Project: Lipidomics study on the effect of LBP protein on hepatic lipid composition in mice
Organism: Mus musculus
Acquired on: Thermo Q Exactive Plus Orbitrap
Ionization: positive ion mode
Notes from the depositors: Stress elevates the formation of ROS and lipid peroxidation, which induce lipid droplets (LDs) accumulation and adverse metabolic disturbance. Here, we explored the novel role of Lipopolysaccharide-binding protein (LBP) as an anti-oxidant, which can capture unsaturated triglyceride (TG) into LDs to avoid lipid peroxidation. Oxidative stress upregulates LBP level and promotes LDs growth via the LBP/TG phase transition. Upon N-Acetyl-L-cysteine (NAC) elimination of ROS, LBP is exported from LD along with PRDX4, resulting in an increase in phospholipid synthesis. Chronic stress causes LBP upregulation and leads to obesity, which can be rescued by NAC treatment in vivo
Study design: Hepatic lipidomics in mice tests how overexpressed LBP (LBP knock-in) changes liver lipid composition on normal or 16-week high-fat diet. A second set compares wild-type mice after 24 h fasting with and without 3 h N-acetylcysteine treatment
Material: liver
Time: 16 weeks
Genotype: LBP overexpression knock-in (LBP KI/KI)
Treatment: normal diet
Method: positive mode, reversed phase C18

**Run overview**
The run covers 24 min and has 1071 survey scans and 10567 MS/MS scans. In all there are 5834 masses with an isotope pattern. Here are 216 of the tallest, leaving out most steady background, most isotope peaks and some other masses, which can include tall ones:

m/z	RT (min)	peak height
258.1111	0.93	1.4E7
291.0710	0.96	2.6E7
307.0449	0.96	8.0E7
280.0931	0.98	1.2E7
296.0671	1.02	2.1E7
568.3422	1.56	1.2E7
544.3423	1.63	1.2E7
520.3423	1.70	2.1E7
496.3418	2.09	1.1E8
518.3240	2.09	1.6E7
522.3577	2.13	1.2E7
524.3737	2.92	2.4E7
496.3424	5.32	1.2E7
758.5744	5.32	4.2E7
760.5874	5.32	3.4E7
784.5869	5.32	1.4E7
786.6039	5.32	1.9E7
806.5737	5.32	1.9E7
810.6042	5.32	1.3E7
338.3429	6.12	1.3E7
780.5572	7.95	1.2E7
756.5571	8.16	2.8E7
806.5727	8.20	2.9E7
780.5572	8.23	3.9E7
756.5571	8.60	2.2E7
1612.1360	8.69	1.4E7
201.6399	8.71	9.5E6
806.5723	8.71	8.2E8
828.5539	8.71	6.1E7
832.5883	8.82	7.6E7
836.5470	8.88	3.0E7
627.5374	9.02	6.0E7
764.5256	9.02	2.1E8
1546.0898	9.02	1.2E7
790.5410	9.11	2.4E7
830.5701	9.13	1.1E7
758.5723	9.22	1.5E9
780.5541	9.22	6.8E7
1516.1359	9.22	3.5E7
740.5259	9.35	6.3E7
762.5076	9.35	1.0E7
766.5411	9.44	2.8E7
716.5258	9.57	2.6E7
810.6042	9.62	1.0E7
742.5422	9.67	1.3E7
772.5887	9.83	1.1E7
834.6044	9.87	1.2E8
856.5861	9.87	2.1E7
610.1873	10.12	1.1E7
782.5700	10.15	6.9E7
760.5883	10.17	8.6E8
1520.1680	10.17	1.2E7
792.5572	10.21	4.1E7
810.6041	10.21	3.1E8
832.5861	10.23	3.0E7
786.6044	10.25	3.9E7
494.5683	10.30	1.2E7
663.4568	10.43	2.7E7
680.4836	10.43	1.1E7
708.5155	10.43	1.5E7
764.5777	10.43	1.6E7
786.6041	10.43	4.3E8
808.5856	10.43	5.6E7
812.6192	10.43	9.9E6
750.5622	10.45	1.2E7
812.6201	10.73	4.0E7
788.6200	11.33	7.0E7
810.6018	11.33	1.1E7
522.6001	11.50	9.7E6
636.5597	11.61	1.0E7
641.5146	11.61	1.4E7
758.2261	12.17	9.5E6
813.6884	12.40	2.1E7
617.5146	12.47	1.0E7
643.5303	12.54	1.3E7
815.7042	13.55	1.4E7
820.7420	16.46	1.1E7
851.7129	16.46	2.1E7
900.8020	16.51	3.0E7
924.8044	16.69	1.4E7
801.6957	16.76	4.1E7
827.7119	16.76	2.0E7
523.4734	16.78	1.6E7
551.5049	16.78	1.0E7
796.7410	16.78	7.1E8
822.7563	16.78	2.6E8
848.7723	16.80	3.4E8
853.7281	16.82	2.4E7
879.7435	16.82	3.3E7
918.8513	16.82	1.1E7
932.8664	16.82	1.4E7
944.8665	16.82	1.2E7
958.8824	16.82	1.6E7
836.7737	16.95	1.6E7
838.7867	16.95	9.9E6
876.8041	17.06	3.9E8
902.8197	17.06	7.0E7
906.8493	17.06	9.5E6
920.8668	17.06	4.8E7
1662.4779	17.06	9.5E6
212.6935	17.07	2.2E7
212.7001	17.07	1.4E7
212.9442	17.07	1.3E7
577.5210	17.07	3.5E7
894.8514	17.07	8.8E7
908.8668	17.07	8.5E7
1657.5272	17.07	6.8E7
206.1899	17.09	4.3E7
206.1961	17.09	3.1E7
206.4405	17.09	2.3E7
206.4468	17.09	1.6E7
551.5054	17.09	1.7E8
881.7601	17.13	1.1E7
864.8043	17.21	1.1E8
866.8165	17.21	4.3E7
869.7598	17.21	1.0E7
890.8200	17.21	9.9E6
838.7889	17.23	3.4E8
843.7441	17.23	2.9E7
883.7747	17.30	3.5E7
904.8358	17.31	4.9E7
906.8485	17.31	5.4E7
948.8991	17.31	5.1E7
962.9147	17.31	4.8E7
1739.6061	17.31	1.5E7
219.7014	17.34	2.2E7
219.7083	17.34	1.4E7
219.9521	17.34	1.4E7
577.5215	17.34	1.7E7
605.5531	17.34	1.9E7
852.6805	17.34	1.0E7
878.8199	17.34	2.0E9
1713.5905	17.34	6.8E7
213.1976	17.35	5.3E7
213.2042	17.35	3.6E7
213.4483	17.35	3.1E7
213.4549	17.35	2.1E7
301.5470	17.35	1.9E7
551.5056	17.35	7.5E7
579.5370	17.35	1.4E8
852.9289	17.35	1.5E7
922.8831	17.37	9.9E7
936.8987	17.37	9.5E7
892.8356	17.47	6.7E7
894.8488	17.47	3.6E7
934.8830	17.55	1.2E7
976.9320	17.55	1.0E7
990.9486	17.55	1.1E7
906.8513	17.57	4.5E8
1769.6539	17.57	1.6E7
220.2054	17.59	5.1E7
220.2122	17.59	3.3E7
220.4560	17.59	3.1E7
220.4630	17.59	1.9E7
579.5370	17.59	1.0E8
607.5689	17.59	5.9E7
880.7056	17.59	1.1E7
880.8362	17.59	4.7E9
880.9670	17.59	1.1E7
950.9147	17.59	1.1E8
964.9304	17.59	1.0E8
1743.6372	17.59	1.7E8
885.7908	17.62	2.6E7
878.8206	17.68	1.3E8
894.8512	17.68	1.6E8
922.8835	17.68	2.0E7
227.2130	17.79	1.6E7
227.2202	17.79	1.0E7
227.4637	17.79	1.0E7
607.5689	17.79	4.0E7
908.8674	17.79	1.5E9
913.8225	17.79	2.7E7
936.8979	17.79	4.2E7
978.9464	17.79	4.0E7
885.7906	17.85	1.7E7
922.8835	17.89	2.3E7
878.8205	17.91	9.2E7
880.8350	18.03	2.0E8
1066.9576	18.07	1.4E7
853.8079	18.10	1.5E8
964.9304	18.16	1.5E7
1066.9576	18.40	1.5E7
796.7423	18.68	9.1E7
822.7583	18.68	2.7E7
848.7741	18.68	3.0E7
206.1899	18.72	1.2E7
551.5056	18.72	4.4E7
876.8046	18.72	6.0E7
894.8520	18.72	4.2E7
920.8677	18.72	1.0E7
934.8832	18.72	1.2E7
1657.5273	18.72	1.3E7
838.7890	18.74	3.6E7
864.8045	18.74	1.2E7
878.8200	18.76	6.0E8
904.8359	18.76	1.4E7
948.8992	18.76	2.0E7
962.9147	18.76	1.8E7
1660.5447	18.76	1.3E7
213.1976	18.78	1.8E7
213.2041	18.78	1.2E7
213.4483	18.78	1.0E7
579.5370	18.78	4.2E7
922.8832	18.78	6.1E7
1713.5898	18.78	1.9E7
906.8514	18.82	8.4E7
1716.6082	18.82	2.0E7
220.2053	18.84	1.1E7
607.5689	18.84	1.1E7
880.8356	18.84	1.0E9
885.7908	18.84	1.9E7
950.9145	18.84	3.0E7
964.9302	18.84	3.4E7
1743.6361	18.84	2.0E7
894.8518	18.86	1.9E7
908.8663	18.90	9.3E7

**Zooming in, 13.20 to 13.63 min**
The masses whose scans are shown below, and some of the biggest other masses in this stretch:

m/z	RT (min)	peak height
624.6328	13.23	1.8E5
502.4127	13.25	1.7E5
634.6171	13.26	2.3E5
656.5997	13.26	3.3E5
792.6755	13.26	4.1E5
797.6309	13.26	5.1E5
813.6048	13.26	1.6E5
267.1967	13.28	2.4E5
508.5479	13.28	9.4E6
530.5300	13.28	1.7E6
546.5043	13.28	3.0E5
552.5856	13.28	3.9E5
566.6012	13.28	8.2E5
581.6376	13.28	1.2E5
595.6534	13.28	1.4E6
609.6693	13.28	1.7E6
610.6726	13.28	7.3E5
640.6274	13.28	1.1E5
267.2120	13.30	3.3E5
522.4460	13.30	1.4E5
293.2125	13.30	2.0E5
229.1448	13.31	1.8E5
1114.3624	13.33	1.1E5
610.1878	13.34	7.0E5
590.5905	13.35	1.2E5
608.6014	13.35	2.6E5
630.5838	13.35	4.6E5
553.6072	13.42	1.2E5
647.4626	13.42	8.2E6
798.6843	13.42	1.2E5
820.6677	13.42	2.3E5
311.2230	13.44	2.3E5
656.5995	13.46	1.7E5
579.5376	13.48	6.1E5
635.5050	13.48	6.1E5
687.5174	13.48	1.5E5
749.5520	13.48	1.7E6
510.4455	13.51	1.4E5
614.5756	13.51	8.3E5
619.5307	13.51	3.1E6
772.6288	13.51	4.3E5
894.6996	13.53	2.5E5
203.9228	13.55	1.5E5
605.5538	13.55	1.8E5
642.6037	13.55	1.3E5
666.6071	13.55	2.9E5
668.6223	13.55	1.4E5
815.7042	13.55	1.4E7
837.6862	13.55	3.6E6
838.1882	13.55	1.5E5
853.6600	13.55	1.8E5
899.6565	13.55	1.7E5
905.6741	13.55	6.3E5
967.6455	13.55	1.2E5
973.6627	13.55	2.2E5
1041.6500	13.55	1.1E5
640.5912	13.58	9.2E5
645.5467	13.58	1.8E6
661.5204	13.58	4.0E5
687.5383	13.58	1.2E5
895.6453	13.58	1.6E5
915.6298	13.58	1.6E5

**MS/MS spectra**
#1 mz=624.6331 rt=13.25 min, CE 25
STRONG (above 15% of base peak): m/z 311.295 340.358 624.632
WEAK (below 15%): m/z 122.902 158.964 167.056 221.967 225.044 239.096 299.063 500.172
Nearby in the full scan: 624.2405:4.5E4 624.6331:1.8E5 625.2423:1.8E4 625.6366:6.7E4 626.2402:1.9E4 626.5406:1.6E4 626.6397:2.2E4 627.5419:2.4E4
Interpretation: The ion is C40H82NO3+. A better scan would help confirm this.

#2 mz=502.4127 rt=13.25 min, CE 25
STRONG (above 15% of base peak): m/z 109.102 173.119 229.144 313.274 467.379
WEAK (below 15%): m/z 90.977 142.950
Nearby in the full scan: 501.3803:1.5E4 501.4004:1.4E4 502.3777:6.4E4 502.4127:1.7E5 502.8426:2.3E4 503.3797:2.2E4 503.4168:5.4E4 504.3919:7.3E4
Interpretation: The ion is C28H56NO6+. A better scan would help confirm this.

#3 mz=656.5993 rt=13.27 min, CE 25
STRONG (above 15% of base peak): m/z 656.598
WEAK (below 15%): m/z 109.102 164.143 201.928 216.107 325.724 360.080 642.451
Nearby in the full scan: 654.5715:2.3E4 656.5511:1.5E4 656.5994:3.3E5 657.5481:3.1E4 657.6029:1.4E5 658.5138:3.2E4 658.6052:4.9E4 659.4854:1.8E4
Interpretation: The ion is C41H79NNaO3+. This ion alone may not settle the call.

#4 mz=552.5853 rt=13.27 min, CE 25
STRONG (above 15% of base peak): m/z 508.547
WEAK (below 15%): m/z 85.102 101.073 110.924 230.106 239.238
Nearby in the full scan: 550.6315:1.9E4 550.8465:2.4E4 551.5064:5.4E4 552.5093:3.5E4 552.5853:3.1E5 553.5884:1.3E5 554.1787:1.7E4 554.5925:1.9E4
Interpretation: Reads as inorganic or metal-containing ion. Estimated probability 0.65.

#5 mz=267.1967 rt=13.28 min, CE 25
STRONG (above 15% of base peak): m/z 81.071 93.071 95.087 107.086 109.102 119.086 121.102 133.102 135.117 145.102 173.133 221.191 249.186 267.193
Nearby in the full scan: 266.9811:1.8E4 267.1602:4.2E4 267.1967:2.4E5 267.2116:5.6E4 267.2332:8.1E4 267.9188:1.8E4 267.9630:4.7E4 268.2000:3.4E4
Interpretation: Neutral losses: H2O to 249.186. Fragments with one fitting formula: 133.102 C10H13+, 121.102 C9H13+, 119.086 C9H11+, 109.102 C8H13+, 107.086 C8H11+, 95.087 C7H11+, 93.071 C7H9+, 81.071 C6H9+.

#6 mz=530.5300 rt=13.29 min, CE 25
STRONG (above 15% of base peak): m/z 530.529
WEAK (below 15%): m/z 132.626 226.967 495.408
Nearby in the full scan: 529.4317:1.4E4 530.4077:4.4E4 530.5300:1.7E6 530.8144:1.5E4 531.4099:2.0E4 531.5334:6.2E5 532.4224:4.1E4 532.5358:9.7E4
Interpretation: The ion is C34H69NNaO+. This ion alone may not settle the call.

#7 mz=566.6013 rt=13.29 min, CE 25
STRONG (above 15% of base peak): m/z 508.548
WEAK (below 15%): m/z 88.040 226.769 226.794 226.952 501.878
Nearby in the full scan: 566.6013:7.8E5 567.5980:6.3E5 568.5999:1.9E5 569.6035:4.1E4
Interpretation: Reads as inorganic or metal-containing ion. A better scan would help confirm this. Estimated probability 0.78.

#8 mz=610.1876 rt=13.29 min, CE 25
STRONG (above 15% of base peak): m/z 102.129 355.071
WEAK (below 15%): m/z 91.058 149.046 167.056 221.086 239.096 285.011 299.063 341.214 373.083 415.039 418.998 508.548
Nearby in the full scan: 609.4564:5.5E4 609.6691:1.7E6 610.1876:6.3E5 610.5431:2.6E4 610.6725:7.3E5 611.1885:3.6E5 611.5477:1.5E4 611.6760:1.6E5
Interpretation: Reads as siloxane background ion. A better scan would help confirm this. Estimated probability 0.93. The spectrum may be mixed.

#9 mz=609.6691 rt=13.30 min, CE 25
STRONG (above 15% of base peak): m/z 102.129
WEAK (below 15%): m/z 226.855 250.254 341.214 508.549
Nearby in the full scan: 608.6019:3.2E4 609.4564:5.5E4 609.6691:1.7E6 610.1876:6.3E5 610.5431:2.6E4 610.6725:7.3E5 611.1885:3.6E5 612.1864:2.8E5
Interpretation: Tentative formulas, best first: C40H85N2O+ 0.49. Fragments with one fitting formula: 102.129 C6H16N+.

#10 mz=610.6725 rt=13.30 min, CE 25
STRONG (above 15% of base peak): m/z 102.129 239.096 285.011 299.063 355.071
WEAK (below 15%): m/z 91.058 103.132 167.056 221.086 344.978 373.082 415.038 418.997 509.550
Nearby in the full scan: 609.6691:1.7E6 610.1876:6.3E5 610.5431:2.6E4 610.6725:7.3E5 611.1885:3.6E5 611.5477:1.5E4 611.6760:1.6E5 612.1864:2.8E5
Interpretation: Reads as siloxane background ion. Estimated probability 0.95.

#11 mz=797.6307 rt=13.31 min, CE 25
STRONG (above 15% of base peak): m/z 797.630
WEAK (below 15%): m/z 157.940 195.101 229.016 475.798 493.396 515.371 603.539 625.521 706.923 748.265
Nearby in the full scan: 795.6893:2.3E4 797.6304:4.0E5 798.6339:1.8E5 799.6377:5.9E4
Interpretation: Tentative composition C48H86NaO7+. A better scan would help confirm this.

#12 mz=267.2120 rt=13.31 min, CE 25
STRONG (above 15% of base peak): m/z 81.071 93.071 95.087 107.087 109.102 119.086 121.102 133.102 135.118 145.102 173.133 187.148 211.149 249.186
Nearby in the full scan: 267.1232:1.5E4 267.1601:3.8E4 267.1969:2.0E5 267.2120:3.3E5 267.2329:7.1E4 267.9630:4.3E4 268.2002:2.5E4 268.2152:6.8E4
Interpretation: The ion is C20H27+. Estimated probability 1.00.
Peak formulas, by exact mass:
- 81.071 C6H9+ (C14H18 lost)
- 93.071 C7H9+ (C13H18 lost)
- 95.087 C7H11+ (C13H16 lost)
- 107.087 C8H11+ (C12H16 lost)
- 109.102 C8H13+ (C12H14 lost)
- 119.086 C9H11+ (C11H16 lost)
- 121.102 C9H13+ (C11H14 lost)
- 133.102 C10H13+ (C10H14 lost)
- 135.118 C10H15+ (C10H12 lost)
- 145.102 C11H13+ (C9H14 lost)
- 173.133 C13H17+ (C7H10 lost)

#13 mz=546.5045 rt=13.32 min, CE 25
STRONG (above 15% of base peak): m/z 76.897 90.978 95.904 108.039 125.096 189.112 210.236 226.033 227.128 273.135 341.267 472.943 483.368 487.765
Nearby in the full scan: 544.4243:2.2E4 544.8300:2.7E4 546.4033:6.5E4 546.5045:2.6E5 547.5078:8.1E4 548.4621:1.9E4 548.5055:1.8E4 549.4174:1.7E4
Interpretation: Elutes with scan 6, and the two masses fit one molecule, C34H69NO, as [M+Na]+ there and [M+K]+ here. That would make the ion C34H69KNO+.

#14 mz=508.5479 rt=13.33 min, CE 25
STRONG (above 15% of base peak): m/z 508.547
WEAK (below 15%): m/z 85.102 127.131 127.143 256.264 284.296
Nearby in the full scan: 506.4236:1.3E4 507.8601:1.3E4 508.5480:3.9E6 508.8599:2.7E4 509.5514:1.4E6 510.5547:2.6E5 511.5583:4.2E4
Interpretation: Appears at about the same time as scan 6, and together they fit one molecule, C34H69NO, as [M+Na]+ there and [M+H]+ here. So this ion is probably C34H70NO+.

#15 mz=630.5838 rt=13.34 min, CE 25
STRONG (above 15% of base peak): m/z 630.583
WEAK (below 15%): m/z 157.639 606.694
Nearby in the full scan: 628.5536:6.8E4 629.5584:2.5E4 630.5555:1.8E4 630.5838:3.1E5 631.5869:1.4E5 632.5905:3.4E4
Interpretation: The ion is C39H77NNaO3+. This ion alone may not settle the call.

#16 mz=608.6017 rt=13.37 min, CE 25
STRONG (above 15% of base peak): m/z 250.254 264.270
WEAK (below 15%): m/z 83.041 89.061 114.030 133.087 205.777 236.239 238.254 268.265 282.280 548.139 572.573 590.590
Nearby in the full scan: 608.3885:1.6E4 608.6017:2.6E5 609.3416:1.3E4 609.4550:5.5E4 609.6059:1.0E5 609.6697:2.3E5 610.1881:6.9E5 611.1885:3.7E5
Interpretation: ceramide; Cer 39:1;O2; C39H77NO3; [M+H]+. Only the total of carbons and double bonds is known.
Peak formulas, by exact mass:
- 236.239 C16H30N+
- 250.254 C17H32N+
- 264.270 C18H34N+
- 268.265 C17H34NO+

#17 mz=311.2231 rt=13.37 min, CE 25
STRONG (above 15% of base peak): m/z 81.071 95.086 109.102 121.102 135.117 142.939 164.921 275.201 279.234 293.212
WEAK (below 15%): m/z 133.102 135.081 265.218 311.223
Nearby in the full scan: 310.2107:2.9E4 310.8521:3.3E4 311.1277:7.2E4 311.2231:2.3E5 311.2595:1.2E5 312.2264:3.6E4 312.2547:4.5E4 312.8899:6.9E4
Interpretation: The ion is C18H31O4+. The spectrum may be mixed.

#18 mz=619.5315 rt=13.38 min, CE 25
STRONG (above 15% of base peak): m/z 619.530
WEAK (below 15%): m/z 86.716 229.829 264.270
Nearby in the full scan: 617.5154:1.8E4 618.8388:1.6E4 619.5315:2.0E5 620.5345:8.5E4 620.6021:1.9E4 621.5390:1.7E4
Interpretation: The ion is C37H72NaO5+. A better scan would help confirm this.

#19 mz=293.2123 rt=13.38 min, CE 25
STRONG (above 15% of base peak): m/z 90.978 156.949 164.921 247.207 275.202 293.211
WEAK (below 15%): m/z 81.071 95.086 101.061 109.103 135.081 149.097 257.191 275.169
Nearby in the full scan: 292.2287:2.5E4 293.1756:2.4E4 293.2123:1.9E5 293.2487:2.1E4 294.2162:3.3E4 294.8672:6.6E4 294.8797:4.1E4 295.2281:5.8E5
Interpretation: Neutral losses: H2O to 275.202, 2 H2O to 257.191, CH2O2 to 247.207. Fragments with one fitting formula: 149.097 C10H13O+, 109.103 C8H13+, 101.061 C5H9O2+, 95.086 C7H11+, 81.071 C6H9+.

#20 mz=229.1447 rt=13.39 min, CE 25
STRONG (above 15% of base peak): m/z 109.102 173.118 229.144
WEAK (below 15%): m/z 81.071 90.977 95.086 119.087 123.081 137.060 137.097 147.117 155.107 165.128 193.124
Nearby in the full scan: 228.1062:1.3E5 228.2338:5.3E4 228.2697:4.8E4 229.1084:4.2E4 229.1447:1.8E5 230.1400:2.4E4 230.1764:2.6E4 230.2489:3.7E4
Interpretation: Tentative formulas, best first: C12H21O4+ 0.75. Top candidate: [M+H]+ of C12H20O4. Assuming C12H21O4+: fragment formulas: 193.124 C12H17O2+, 173.118 C9H17O3+, 165.128 C11H17O+, 155.107 C9H15O2+, 147.117 C11H15+, 137.097 C9H13O+, 123.081 C8H11O+, 119.087 C9H11+, 109.102 C8H13+, 95.086 C7H11+, 81.071 C6H9+.

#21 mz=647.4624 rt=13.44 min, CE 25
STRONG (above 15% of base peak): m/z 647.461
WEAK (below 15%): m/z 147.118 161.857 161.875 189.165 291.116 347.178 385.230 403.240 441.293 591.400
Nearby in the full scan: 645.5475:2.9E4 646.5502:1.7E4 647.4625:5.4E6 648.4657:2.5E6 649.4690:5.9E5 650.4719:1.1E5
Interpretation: The ion is C42H64O3P+. A better scan would help confirm this.

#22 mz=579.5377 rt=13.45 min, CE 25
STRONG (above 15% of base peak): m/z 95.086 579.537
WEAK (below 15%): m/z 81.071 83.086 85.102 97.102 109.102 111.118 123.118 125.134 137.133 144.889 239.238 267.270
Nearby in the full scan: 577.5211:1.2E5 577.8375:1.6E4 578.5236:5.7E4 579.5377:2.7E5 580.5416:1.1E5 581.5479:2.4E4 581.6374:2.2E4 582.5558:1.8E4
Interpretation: The ion is C37H71O4+. Estimated probability 0.99. Likely class: Glycerolipids.
Peak formulas, by exact mass:
- 81.071 C6H9+
- 83.086 C6H11+
- 85.102 C6H13+
- 95.086 C7H11+
- 97.102 C7H13+
- 109.102 C8H13+
- 111.118 C8H15+
- 123.118 C9H15+
- 125.134 C9H17+
- 137.133 C10H17+
- 267.270 C18H35O+
- 579.537 precursor

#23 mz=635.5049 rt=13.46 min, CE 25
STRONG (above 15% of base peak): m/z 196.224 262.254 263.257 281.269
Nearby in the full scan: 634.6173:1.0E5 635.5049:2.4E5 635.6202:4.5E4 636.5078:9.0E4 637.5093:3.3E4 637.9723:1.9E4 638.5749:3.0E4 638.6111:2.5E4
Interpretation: Elutes with scan 18, and together they fit one molecule, C37H72O5, as [M+Na]+ there and [M+K]+ here. So this ion is probably C37H72KO5+.

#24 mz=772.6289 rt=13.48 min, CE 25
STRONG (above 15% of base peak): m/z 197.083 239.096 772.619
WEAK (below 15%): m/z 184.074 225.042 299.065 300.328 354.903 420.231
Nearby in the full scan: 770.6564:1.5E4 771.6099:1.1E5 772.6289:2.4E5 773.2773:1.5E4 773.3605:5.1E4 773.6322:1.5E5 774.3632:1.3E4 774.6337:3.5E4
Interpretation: Reads as siloxane background ion. A better scan would help confirm this. Estimated probability 0.93.

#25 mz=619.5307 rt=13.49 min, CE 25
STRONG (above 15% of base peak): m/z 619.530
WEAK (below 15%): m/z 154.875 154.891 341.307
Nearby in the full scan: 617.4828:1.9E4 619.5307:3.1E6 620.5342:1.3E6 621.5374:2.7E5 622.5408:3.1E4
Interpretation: The ion is C37H72NaO5+. A better scan would help confirm this.

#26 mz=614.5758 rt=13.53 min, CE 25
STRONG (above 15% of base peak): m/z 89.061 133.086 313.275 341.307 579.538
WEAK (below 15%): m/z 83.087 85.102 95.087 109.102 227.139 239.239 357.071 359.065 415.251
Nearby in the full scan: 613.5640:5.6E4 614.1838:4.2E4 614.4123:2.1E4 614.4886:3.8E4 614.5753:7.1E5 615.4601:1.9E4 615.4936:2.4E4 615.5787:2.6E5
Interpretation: Appears at about the same time as scan 18, and the two masses fit one molecule, C37H72O5, as [M+Na]+ there and [M+NH4]+ here. The fragments point to diacylglycerol: DG 16:0_18:0, C37H72O5, [M+NH4]+.
Peak formulas, by exact mass:
- 83.087 C6H11+
- 85.102 C6H13+
- 95.087 C7H11+
- 109.102 C8H13+
- 239.239 C16H31O+
- 341.307 C21H41O3+
- 579.538 C37H71O4+ (H2O + NH3 lost)

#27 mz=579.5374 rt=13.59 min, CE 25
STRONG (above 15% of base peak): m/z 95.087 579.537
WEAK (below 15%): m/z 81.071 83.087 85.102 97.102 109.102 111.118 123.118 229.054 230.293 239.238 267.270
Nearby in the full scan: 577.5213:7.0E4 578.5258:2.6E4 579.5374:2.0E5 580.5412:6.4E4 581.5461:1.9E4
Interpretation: The ion is C37H71O4+. Estimated probability 0.99. Likely class: Glycerolipids.
Peak formulas, by exact mass:
- 81.071 C6H9+
- 83.087 C6H11+
- 85.102 C6H13+
- 95.087 C7H11+
- 97.102 C7H13+
- 109.102 C8H13+
- 111.118 C8H15+
- 123.118 C9H15+
- 239.238 C16H31O+
- 267.270 C18H35O+
- 579.537 precursor

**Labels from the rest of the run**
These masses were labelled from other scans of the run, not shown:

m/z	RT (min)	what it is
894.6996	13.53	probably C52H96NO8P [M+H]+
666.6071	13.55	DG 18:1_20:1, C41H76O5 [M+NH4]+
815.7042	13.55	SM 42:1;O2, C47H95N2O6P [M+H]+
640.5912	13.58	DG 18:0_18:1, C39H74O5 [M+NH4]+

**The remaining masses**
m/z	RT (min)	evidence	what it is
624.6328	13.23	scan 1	probably C40H82NO3+
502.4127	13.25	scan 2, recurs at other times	probably C28H56NO6+ (perhaps background, or a peak's tail)
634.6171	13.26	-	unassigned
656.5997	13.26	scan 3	probably C41H79NNaO3+
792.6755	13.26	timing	probably [M+NH4]+ of the molecule that gives 797.6309 (tentatively C48H86O7)
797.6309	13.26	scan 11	tentatively C48H86NaO7+, which with 792.6755 and 813.6048 fits [M+Na]+ of C48H86O7
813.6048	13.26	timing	probably [M+K]+ of the molecule that gives 797.6309 (tentatively C48H86O7)
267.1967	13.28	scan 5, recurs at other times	unassigned (perhaps background, or a peak's tail)
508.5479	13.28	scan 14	probably C34H70NO+, which with 530.5300 and 546.5043 fits [M+H]+ of C34H69NO
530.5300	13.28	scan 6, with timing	probably [M+Na]+ of the molecule that gives 508.5479 (C34H69NO)
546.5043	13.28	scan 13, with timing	probably [M+K]+ of the molecule that gives 508.5479 (C34H69NO)
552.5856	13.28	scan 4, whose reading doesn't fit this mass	unassigned
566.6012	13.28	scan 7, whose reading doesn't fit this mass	unassigned
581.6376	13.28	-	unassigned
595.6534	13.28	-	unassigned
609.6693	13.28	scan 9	unassigned
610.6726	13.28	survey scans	probably an isotope peak of 609.6693
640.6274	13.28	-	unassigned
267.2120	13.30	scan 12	C20H27+
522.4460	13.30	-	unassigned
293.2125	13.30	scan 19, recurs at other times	unassigned (perhaps background, or a peak's tail)
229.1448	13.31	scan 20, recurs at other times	unassigned (perhaps background, or a peak's tail)
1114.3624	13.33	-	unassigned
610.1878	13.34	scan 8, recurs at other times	probably a siloxane background ion (perhaps background, or a peak's tail)
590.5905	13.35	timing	probably [M+H-H2O]+ of the molecule that gives 608.6014 (Cer 39:1;O2)
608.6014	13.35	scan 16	Cer 39:1;O2, C39H77NO3 [M+H]+
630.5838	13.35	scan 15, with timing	probably [M+Na]+ of the molecule that gives 608.6014 (Cer 39:1;O2)
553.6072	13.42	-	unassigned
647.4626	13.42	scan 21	probably C42H64O3P+
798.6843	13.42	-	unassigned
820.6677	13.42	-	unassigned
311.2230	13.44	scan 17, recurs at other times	probably C18H31O4+ (the spectrum may be mixed) (perhaps background, or a peak's tail)
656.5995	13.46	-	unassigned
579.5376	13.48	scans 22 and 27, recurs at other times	C37H71O4+ (perhaps background, or a peak's tail)
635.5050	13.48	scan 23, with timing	probably [M+K]+ of the molecule that gives 614.5756 (DG 16:0_18:0)
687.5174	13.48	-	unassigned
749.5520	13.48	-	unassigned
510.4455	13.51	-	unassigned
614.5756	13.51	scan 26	DG 16:0_18:0, C37H72O5 [M+NH4]+
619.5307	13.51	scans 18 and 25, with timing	probably [M+Na]+ of the molecule that gives 614.5756 (DG 16:0_18:0)
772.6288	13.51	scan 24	probably a siloxane background ion
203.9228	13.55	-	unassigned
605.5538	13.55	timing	probably [M+H-H2O]+ of the molecule that gives 640.5912 (DG 18:0_18:1)
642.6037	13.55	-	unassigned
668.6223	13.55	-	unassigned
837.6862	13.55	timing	probably [M+Na]+ of the molecule that gives 815.7042 (SM 42:1;O2)
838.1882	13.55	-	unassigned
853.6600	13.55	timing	probably [M+K]+ of the molecule that gives 815.7042 (SM 42:1;O2)
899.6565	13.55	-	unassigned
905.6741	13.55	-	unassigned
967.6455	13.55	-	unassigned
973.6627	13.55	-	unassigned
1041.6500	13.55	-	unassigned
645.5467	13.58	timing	probably [M+Na]+ of the molecule that gives 640.5912 (DG 18:0_18:1)
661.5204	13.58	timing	probably [M+K]+ of the molecule that gives 640.5912 (DG 18:0_18:1)
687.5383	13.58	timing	probably [M+K]+ of the molecule that gives 666.6071 (DG 18:1_20:1)
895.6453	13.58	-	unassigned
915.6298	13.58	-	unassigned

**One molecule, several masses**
- At 13.26 min, 3 masses probably come from one molecule, C48H86O7: 797.6309 [M+Na]+, 792.6755 [M+NH4]+ and 813.6048 [M+K]+.
- At 13.28 min, 3 masses probably come from one molecule, C34H69NO: 508.5479 [M+H]+, 530.5300 [M+Na]+ and 546.5043 [M+K]+.
- At 13.35 min, 3 masses probably come from one molecule, Cer 39:1;O2 (C39H77NO3): 608.6014 [M+H]+, 630.5838 [M+Na]+ and 590.5905 [M+H-H2O]+.
- At 13.51 min, 3 masses probably come from one molecule, DG 16:0_18:0 (C37H72O5): 614.5756 [M+NH4]+, 619.5307 [M+Na]+ and 635.5050 [M+K]+.
- At 13.55 min, 3 masses probably come from one molecule, SM 42:1;O2 (C47H95N2O6P): 815.7042 [M+H]+, 837.6862 [M+Na]+ and 853.6600 [M+K]+.
- At 13.55 min, 2 masses probably come from one molecule, DG 18:1_20:1 (C41H76O5): 666.6071 [M+NH4]+ and 687.5383 [M+K]+.
- At 13.58 min, 4 masses probably come from one molecule, DG 18:0_18:1 (C39H74O5): 640.5912 [M+NH4]+, 645.5467 [M+Na]+, 661.5204 [M+K]+ and 605.5538 [M+H-H2O]+.